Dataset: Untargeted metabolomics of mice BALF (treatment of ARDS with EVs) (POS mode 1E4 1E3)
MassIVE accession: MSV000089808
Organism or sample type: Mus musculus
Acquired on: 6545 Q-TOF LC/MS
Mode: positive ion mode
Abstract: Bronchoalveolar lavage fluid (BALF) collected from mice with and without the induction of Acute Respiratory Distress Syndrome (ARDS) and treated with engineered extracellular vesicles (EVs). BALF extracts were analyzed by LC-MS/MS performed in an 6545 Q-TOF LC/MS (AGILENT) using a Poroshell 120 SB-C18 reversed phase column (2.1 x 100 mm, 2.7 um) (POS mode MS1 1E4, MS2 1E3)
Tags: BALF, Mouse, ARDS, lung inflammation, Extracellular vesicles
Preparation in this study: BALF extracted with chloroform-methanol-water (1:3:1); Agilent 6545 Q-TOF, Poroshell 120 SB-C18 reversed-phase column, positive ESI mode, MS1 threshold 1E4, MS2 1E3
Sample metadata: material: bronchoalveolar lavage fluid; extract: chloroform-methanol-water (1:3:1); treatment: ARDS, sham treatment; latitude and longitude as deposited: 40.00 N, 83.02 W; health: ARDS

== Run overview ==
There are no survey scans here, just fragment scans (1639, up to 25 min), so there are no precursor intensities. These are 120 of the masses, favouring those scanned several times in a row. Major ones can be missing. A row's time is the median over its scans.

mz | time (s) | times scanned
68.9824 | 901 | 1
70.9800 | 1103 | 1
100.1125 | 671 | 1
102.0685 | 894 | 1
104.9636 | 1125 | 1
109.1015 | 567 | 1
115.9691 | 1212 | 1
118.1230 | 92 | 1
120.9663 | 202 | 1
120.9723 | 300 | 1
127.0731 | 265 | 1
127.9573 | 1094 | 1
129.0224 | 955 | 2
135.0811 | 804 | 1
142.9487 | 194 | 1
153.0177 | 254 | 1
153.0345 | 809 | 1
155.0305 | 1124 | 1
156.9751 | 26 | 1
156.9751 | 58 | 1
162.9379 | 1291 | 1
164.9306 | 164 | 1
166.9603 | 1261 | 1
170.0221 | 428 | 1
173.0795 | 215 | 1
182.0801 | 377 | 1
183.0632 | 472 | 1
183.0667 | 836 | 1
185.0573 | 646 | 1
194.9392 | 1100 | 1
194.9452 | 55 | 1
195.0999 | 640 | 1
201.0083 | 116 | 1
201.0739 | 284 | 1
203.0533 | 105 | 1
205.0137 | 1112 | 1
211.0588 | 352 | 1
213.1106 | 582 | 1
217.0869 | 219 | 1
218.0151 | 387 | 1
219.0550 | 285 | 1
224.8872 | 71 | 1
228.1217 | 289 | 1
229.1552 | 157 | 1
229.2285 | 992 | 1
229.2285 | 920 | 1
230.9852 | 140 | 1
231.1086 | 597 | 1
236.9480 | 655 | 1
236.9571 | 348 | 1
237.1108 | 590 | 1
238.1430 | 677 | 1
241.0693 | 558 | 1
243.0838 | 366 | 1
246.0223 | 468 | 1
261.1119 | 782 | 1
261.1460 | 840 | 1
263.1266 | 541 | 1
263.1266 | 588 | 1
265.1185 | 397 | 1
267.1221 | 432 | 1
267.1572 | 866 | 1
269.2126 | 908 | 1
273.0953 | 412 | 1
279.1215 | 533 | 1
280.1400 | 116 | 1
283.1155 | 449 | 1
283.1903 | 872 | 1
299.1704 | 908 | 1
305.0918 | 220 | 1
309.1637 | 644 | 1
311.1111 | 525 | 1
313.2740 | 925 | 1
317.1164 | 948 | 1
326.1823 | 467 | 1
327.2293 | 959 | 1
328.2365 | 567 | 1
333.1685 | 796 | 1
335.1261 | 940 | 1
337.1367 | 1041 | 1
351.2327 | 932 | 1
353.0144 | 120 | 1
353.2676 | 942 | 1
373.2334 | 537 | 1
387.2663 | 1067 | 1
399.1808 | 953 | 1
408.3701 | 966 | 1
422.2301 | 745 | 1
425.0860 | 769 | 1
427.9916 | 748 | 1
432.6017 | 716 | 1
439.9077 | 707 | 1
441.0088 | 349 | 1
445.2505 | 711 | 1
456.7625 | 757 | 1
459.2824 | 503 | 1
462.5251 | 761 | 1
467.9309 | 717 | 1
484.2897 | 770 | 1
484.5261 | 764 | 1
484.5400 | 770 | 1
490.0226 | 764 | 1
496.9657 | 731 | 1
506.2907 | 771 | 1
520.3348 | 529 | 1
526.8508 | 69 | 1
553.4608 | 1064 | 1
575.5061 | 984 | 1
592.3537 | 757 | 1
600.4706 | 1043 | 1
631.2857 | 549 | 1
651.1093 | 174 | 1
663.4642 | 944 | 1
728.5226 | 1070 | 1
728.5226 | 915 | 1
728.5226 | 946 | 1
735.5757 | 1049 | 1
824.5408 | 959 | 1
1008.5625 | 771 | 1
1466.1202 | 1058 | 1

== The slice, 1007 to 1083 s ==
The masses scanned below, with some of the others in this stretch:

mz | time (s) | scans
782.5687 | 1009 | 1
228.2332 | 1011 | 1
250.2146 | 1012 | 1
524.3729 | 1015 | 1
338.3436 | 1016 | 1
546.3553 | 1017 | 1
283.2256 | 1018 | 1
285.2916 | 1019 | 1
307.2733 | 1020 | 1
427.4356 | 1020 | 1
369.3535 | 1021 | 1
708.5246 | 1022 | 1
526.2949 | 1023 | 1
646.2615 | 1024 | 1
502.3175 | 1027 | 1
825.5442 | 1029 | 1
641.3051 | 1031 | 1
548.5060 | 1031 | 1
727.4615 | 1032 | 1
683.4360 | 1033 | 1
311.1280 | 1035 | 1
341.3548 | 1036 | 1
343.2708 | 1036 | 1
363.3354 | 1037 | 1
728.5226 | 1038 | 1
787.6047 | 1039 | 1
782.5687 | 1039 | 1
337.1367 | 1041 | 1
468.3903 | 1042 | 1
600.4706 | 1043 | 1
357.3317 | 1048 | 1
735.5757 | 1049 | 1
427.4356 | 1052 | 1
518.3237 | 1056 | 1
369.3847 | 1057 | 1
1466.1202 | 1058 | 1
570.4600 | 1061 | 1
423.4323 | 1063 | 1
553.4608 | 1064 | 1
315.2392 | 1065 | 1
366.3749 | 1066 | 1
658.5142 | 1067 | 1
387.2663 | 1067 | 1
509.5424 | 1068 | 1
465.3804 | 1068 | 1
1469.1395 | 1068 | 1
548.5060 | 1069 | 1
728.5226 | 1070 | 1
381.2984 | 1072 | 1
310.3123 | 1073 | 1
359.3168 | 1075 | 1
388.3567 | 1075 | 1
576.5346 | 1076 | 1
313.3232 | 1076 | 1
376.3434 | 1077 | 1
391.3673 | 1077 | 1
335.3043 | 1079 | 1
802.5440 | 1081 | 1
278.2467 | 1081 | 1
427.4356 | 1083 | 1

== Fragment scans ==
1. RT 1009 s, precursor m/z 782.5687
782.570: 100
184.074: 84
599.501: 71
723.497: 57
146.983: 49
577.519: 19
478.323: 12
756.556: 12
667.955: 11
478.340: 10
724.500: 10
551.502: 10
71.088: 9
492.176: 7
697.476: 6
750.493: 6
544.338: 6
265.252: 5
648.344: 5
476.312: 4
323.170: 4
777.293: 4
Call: The ion is C42H82NNaO8P+.
Peaks:
- 782.570: C42H82NNaO8P+ precursor
- 723.497: C39H73NaO8P+ (loss of C3H9N)
- 697.476: C37H71NaO8P+ (loss of C5H11N)
- 146.983: C2H5NaO4P+

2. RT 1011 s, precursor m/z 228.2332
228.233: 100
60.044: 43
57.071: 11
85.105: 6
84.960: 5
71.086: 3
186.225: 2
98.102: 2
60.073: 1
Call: Ion C14H30NO+, likely [M+H]+ of C14H29NO; structure open.
Structure candidates for C14H29NO [M+H]+, most likely first:
- N-dodecylacetamide, CCCCCCCCCCCCNC(C)=O 0.48
- none of these 0.52
Peaks:
- 228.233: C14H30NO+ precursor
- 71.086: C5H11+ (loss of C9H19NO)
- 60.044: C2H6NO+ (loss of C12H24)
- 57.071: C4H9+ (loss of C10H21NO)

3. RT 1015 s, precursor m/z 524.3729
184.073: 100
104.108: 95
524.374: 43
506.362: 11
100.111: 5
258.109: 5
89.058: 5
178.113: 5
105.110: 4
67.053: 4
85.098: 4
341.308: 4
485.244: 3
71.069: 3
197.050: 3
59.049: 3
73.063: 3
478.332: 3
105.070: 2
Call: Level 3: LPC 18:0 | C26H54NO7P | [M+H]+.
Peaks:
- 524.374: C26H55NO7P+ precursor
- 506.362: C26H53NO6P+ (loss of H2O)
- 184.073: C5H15NO4P+
- 104.108: C5H14NO+

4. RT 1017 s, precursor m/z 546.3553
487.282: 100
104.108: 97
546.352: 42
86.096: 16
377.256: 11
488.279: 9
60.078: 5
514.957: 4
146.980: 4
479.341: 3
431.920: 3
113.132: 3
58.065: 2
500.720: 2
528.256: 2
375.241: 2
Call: Elutes with scan 3, and the two masses fit one molecule, C26H54NO7P, as [M+H]+ there and [M+Na]+ here. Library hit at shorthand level: LPC 18:0 | C26H54NO7P | [M+Na]+.
Peaks:
- 546.352: C26H54NNaO7P+ precursor
- 488.279: C22H44NNaO7P+ (loss of C4H10)
- 487.282: C23H45NaO7P+ (loss of C3H9N)
- 104.108: C5H14NO+
- 86.096: C5H12N+

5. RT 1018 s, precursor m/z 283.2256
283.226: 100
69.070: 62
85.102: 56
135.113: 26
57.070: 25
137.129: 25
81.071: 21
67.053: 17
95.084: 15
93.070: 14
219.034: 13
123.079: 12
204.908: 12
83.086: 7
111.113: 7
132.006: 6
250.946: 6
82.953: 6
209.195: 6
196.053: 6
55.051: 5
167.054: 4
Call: No confident match or formula.

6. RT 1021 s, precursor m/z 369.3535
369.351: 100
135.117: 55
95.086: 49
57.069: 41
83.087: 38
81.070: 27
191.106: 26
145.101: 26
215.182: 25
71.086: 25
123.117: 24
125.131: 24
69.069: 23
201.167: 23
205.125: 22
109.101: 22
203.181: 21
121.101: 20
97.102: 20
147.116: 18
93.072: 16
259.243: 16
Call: The ion is C27H45+.
Peaks:
- 369.351: C27H45+ precursor
- 259.243: C19H31+ (loss of C8H14)
- 215.182: C16H23+ (loss of C11H22)
- 203.181: C15H23+ (loss of C12H22)
- 147.116: C11H15+
- 145.101: C11H13+
- 135.117: C10H15+
- 123.117: C9H15+
- 121.101: C9H13+
- 109.101: C8H13+
- 97.102: C7H13+
- 95.086: C7H11+
- 83.087: C6H11+
- 81.070: C6H9+
- 71.086: C5H11+
- 69.069: C5H9+
- 57.069: C4H9+

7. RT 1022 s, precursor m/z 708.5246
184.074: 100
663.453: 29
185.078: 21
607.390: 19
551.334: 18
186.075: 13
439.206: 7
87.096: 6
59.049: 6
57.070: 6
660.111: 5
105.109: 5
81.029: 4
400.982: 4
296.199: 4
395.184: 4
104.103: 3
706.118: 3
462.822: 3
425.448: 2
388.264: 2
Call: No confident match or formula.

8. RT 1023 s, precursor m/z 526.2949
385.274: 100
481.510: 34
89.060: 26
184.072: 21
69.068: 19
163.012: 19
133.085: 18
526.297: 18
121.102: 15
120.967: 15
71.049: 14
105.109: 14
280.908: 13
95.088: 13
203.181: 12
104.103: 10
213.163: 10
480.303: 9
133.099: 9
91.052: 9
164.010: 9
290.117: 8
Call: Tentative composition C27H45NO7P+.
Peaks:
- 526.297: C27H45NO7P+ precursor
- 385.274: C25H37O3+ (loss of C2H8NO4P)
- 290.117: C12H21NO5P+
- 203.181: C15H23+
- 184.072: C5H15NO4P+
- 121.102: C9H13+
- 71.049: C4H7O+

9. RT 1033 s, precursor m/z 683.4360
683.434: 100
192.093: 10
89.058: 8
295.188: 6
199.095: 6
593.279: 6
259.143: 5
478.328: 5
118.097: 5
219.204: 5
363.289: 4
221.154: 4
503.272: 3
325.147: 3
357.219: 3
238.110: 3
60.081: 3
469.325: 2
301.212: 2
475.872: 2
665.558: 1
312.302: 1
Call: Ion C35H64NaO11+, likely [M+Na]+ of C35H64O11; structure open. Another ion of the same compound would help confirm this.
Peaks:
- 683.434: C35H64NaO11+ precursor
- 325.147: C20H21O4+
- 301.212: C18H30NaO2+
- 295.188: C15H28NaO4+
- 221.154: C14H21O2+
- 199.095: C8H16NaO4+

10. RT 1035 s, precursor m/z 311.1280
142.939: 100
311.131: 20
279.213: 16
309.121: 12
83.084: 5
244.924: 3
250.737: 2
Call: Tentative composition C19H19O4+. May be an in-source fragment. Much of the strong signal is not assigned to this ion.

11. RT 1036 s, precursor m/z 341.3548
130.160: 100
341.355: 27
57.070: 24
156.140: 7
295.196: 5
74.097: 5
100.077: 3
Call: Ion C21H45N2O+, likely [M+H]+ of C21H44N2O; structure open.
Structure candidates for C21H44N2O [M+H]+, most likely first:
- 1,1-dibutyl-3-dodecylurea, CCCCCCCCCCCCNC(=O)N(CCCC)CCCC 0.48
- none of these 0.52
Peaks:
- 341.355: C21H45N2O+ precursor
- 156.140: C9H18NO+ (loss of C12H27N)
- 130.160: C8H20N+
- 74.097: C4H12N+
- 57.070: C4H9+

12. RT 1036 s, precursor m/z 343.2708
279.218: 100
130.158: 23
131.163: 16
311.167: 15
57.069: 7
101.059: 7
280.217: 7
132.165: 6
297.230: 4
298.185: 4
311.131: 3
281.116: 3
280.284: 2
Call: Tentative formulas, best first: C17H35N4O3+ 0.09.

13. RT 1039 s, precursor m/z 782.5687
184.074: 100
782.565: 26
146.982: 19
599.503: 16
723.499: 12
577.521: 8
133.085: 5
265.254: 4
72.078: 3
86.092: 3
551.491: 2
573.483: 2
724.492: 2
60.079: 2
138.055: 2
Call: The ion is C42H82NNaO8P+.
Peaks:
- 782.565: C42H82NNaO8P+ precursor
- 723.499: C39H73NaO8P+ (loss of C3H9N)
- 265.254: C18H33O+
- 146.982: C2H5NaO4P+

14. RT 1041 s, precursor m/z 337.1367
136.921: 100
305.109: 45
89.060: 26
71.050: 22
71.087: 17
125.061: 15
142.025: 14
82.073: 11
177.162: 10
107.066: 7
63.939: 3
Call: Losses from the precursor: CH4O to 305.109.

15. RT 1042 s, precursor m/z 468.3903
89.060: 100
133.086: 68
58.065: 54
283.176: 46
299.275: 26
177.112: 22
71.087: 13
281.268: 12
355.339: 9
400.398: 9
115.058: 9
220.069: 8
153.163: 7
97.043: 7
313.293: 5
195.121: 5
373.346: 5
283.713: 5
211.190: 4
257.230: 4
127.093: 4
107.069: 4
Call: The ion is C24H54NO7+.
Peaks:
- 283.176: C12H27O7+ (loss of C12H27N)
- 153.163: C11H21+
- 71.087: C5H11+

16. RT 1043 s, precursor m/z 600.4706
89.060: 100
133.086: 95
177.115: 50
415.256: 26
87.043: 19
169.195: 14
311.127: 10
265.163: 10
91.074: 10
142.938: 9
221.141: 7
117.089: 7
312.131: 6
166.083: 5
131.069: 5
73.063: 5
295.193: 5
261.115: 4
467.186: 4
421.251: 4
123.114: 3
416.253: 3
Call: The ion is C30H66NO10+.
Peaks:
- 415.256: C18H39O10+ (loss of C12H27N)
- 295.193: C17H27O4+
- 265.163: C12H25O6+
- 169.195: C12H25+
- 133.086: C6H13O3+
- 89.060: C4H9O2+
- 87.043: C4H7O2+

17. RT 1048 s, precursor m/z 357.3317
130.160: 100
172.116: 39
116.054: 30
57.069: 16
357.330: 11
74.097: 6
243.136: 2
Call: Ion C21H45N2S+, likely [M+H]+ of C21H44N2S; structure open.
Structure candidates for C21H44N2S [M+H]+, most likely first:
- CCCCCCCCCCCCNC(=S)N(CCCC)CCCC (in silico) 0.22
- none of these 0.78
Peaks:
- 357.330: C21H45N2S+ precursor
- 172.116: C9H18NS+ (loss of C12H27N)
- 130.160: C8H20N+
- 116.054: C5H10NS+
- 74.097: C4H12N+
- 57.069: C4H9+

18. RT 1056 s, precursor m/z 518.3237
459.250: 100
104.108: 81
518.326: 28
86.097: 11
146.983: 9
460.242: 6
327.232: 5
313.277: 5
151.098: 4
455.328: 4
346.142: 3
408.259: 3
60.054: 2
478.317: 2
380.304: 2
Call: LPC 16:0, C24H50NO7P, [M+Na]+ (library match). Branching and the place of the chain on the backbone are not determined.
Peaks:
- 518.326: C24H50NNaO7P+ precursor
- 459.250: C21H41NaO7P+ (loss of C3H9N)
- 146.983: C2H5NaO4P+
- 104.108: C5H14NO+
- 86.097: C5H12N+

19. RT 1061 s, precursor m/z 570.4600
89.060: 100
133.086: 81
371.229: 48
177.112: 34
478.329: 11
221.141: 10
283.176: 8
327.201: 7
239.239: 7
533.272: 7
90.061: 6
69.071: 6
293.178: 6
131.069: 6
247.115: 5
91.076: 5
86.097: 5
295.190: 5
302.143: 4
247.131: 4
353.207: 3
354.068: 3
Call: Ion C29H64NO9+, likely [M+NH4]+ of C29H60O9; structure open.
Structure candidates for C29H60O9 [M+NH4]+, most likely first:
- CCCCCCCCCCCC(C)OCCOCCOCCOCCOCCOCCOCCOCCO 0.26
- CCCCCCCCCCCCCOCCOCCOCCOCCOCCOCCOCCOCCO 0.14
- CCCCCCCCCCC(CC)OCCOCCOCCOCCOCCOCCOCCOCCO (in silico) 0.04
- CCCCCCC(CCCCCC)OCCOCCOCCOCCOCCOCCOCCOCCO (in silico) 0.03
- none of these 0.53
Peaks:
- 371.229: C16H35O9+ (loss of C13H29N)
- 327.201: C14H31O8+
- 302.143: C10H24NO9+
- 295.190: C17H27O4+
- 283.176: C12H27O7+
- 239.239: C16H31O+
- 221.141: C10H21O5+
- 177.112: C8H17O4+
- 133.086: C6H13O3+
- 91.076: C4H11O2+
- 89.060: C4H9O2+
- 69.071: C5H9+

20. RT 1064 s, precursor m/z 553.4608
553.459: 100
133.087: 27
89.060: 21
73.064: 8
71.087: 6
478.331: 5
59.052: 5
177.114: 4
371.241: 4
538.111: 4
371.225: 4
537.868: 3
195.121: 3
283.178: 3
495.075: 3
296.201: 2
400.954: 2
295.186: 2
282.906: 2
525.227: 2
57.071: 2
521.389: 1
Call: Tentatively Irganox 1076, CCCCCCCCCCCCCCCCCCOC(=O)CCc1cc(C(C)(C)C)c(O)c(C(C)(C)C)c1 or a related isomer (C35H62O3, [M+Na]+). Another ion of the same compound would help confirm this.
Peaks:
- 553.459: C35H62NaO3+ precursor
- 73.064: C4H9O+
- 71.087: C5H11+
- 57.071: C4H9+

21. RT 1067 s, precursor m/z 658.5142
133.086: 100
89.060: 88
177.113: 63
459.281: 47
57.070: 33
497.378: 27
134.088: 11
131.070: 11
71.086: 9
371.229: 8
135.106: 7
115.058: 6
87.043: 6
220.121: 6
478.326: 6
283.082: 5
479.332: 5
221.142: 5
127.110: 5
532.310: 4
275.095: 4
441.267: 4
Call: Ion C33H72NO11+, likely [M+NH4]+ of C33H68O11; structure open.
Structure candidates for C33H68O11 [M+NH4]+, most likely first:
- CCCCCCCCCCCC(C)OCCOCCOCCOCCOCCOCCOCCOCCOCCOCCO 0.13
- C13-Alcohol-10-ethoxylate, CCCCCCCCCCCCCOCCOCCOCCOCCOCCOCCOCCOCCOCCOCCO 0.11
- none of these 0.76
Peaks:
- 459.281: C20H43O11+ (loss of C13H29N)
- 371.229: C16H35O9+
- 177.113: C8H17O4+
- 133.086: C6H13O3+
- 131.070: C6H11O3+
- 89.060: C4H9O2+
- 71.086: C5H11+
- 57.070: C4H9+

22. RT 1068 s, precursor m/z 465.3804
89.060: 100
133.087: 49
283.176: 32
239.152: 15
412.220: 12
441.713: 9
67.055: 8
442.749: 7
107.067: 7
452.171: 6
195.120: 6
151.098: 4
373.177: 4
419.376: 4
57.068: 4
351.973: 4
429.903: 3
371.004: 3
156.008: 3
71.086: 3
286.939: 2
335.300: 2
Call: Ion C25H53O7+, likely [M+H]+ of C25H52O7; structure open.
Structure candidates for C25H52O7 [M+H]+, most likely first:
- CCCCCCCCCCCCCOCCOCCOCCOCCOCCOCCO 0.18
- CCCCCCCCCCCC(C)OCCOCCOCCOCCOCCOCCO (in silico) 0.09
- none of these 0.73
Peaks:
- 419.376: C24H51O5+ (loss of CH2O2)
- 283.176: C12H27O7+ (loss of C13H26)
- 239.152: C10H23O6+
- 151.098: C6H15O4+
- 67.055: C5H7+

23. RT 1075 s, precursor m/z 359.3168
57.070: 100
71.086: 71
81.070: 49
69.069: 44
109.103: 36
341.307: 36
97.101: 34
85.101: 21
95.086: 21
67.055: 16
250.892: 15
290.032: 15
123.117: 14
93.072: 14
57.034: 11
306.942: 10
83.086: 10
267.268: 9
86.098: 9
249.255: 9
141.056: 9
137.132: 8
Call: Level 3: C21H42O4 | [M+H]+ | MG 18:0 or isomer. The spectrum gives chain length, not branching or attachment site.
Peaks:
- 341.307: C21H41O3+ (loss of H2O)
- 137.132: C10H17+
- 123.117: C9H15+
- 97.101: C7H13+
- 95.086: C7H11+
- 93.072: C7H9+
- 85.101: C6H13+
- 83.086: C6H11+
- 81.070: C6H9+
- 71.086: C5H11+
- 69.069: C5H9+
- 67.055: C5H7+
- 57.070: C4H9+
- 57.034: C3H5O+

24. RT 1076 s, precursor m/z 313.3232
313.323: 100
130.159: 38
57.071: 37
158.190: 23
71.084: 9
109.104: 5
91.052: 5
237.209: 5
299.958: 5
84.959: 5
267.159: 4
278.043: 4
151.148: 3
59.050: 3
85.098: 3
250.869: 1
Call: Ion C19H41N2O+, likely [M+H]+ of C19H40N2O; structure open.
Structure candidates for C19H40N2O [M+H]+, most likely first:
- 1-decyl-3-octylurea, CCCCCCCCCCNC(=O)NCCCCCCCC 0.50
- none of these 0.50
Peaks:
- 313.323: C19H41N2O+ precursor
- 158.190: C10H24N+ (loss of C9H17NO)
- 151.148: C11H19+
- 130.159: C8H20N+ (loss of C11H21NO)
- 71.084: C5H11+
- 59.050: C3H7O+
- 57.071: C4H9+

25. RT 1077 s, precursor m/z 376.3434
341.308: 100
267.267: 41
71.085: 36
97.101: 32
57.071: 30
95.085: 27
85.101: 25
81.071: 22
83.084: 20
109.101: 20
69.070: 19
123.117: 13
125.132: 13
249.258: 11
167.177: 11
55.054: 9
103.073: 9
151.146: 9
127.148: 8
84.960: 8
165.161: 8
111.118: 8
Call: Comes out with scan 23, and the two masses fit one molecule, C21H42O4, as [M+H]+ there and [M+NH4]+ here. C21H42O4, [M+NH4]+: MG 18:0 or an isomer (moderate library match).
Peaks:
- 341.308: C21H41O3+ (loss of H2O + NH3)
- 267.267: C18H35O+
- 249.258: C18H33+
- 127.148: C9H19+
- 125.132: C9H17+
- 123.117: C9H15+
- 111.118: C8H15+
- 109.101: C8H13+
- 97.101: C7H13+
- 95.085: C7H11+
- 85.101: C6H13+
- 81.071: C6H9+
- 71.085: C5H11+

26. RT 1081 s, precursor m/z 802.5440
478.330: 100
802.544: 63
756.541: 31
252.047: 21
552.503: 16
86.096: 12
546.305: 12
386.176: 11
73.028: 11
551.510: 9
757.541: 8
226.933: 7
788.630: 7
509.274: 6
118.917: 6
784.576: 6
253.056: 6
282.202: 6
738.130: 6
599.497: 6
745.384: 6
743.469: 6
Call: Losses from the precursor: CH2O2 to 756.541.

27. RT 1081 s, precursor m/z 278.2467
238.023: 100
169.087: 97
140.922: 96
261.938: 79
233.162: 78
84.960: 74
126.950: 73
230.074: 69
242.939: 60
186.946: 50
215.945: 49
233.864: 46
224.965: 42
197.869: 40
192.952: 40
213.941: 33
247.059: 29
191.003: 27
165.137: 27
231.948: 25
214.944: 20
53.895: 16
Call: The ion is C16H33NNaO+. Another ion of the same compound would help confirm this. Much of the strong signal is not assigned to this ion.

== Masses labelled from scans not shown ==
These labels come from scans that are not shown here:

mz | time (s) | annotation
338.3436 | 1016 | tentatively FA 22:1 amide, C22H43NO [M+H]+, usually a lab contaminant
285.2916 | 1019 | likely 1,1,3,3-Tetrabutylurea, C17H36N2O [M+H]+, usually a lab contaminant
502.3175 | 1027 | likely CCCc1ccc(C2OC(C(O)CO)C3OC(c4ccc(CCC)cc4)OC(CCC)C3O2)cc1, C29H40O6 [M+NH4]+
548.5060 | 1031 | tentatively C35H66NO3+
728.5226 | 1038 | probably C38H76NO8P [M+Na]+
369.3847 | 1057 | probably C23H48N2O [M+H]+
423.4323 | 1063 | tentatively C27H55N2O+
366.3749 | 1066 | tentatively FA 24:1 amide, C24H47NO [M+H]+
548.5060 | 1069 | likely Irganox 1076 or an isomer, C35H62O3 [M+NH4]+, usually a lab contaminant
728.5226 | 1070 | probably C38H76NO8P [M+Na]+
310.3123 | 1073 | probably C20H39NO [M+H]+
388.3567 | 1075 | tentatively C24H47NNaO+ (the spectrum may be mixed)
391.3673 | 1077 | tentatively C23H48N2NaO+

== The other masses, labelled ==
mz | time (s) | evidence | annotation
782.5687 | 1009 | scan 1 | C42H82NNaO8P+
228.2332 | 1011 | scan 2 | probably C14H29NO [M+H]+
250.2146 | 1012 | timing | probably [M+Na]+ of the molecule that gives 228.2332 (C14H29NO)
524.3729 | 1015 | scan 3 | LPC 18:0, C26H54NO7P [M+H]+
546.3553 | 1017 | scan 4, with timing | probably [M+Na]+ of the molecule that gives 524.3729 (LPC 18:0)
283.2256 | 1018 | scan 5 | not assigned
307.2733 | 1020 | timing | probably [M+Na]+ of the molecule that gives 285.2916 (likely 1,1,3,3-Tetrabutylurea), usually a lab contaminant
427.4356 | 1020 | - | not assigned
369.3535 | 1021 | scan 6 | C27H45+
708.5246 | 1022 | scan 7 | not assigned
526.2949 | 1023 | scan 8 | tentatively C27H45NO7P+
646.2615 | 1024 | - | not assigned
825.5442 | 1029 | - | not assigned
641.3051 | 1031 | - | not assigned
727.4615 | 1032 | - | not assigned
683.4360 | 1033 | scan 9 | probably C35H64O11 [M+Na]+
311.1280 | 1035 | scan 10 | tentatively C19H19O4+ (the spectrum may be mixed)
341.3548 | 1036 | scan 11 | probably C21H44N2O [M+H]+
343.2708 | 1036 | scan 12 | not assigned
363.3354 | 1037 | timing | probably [M+Na]+ of the molecule that gives 341.3548 (C21H44N2O)
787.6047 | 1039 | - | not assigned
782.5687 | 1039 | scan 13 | C42H82NNaO8P+
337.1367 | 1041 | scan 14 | not assigned
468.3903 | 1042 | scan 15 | C24H54NO7+
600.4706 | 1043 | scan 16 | C30H66NO10+
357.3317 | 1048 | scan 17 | probably C21H44N2S [M+H]+
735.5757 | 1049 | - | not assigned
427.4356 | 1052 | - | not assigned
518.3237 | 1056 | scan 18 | putatively LPC 16:0, C24H50NO7P [M+Na]+
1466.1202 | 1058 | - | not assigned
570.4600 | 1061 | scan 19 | probably C29H60O9 [M+NH4]+
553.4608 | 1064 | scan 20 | tentatively Irganox 1076 or an isomer, C35H62O3 [M+Na]+, usually a lab contaminant
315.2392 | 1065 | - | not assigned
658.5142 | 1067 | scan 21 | probably C33H68O11 [M+NH4]+
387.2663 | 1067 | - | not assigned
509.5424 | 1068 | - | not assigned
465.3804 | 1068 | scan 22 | probably C25H52O7 [M+H]+
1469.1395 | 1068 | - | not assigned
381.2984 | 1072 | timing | probably [M+Na]+ of the molecule that gives 359.3168 (tentatively MG 18:0 or an isomer)
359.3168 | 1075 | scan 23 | tentatively MG 18:0 or an isomer, C21H42O4 [M+H]+
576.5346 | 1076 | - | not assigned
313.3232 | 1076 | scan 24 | probably C19H40N2O [M+H]+
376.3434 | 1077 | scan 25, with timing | probably [M+NH4]+ of the molecule that gives 359.3168 (tentatively MG 18:0 or an isomer)
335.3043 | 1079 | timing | probably [M+Na]+ of the molecule that gives 313.3232 (C19H40N2O)
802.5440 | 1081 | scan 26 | not assigned
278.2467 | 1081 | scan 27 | probably C16H33NNaO+ (the spectrum may be mixed)
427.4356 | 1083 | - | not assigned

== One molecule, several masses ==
- At 1011 s, 2 masses probably come from one molecule, C14H29NO: 228.2332 [M+H]+ and 250.2146 [M+Na]+.
- At 1015 s, 2 masses probably come from one molecule, LPC 18:0 (C26H54NO7P): 524.3729 [M+H]+ and 546.3553 [M+Na]+.
- At 1019 s, 2 masses probably come from one molecule, likely 1,1,3,3-Tetrabutylurea (C17H36N2O), usually a lab contaminant: 285.2916 [M+H]+ and 307.2733 [M+Na]+.
- At 1036 s, 2 masses probably come from one molecule, C21H44N2O: 341.3548 [M+H]+ and 363.3354 [M+Na]+.
- At 1075 s, 3 masses probably come from one molecule, tentatively MG 18:0 or an isomer (C21H42O4): 359.3168 [M+H]+, 381.2984 [M+Na]+ and 376.3434 [M+NH4]+.
- At 1076 s, 2 masses probably come from one molecule, C19H40N2O: 313.3232 [M+H]+ and 335.3043 [M+Na]+.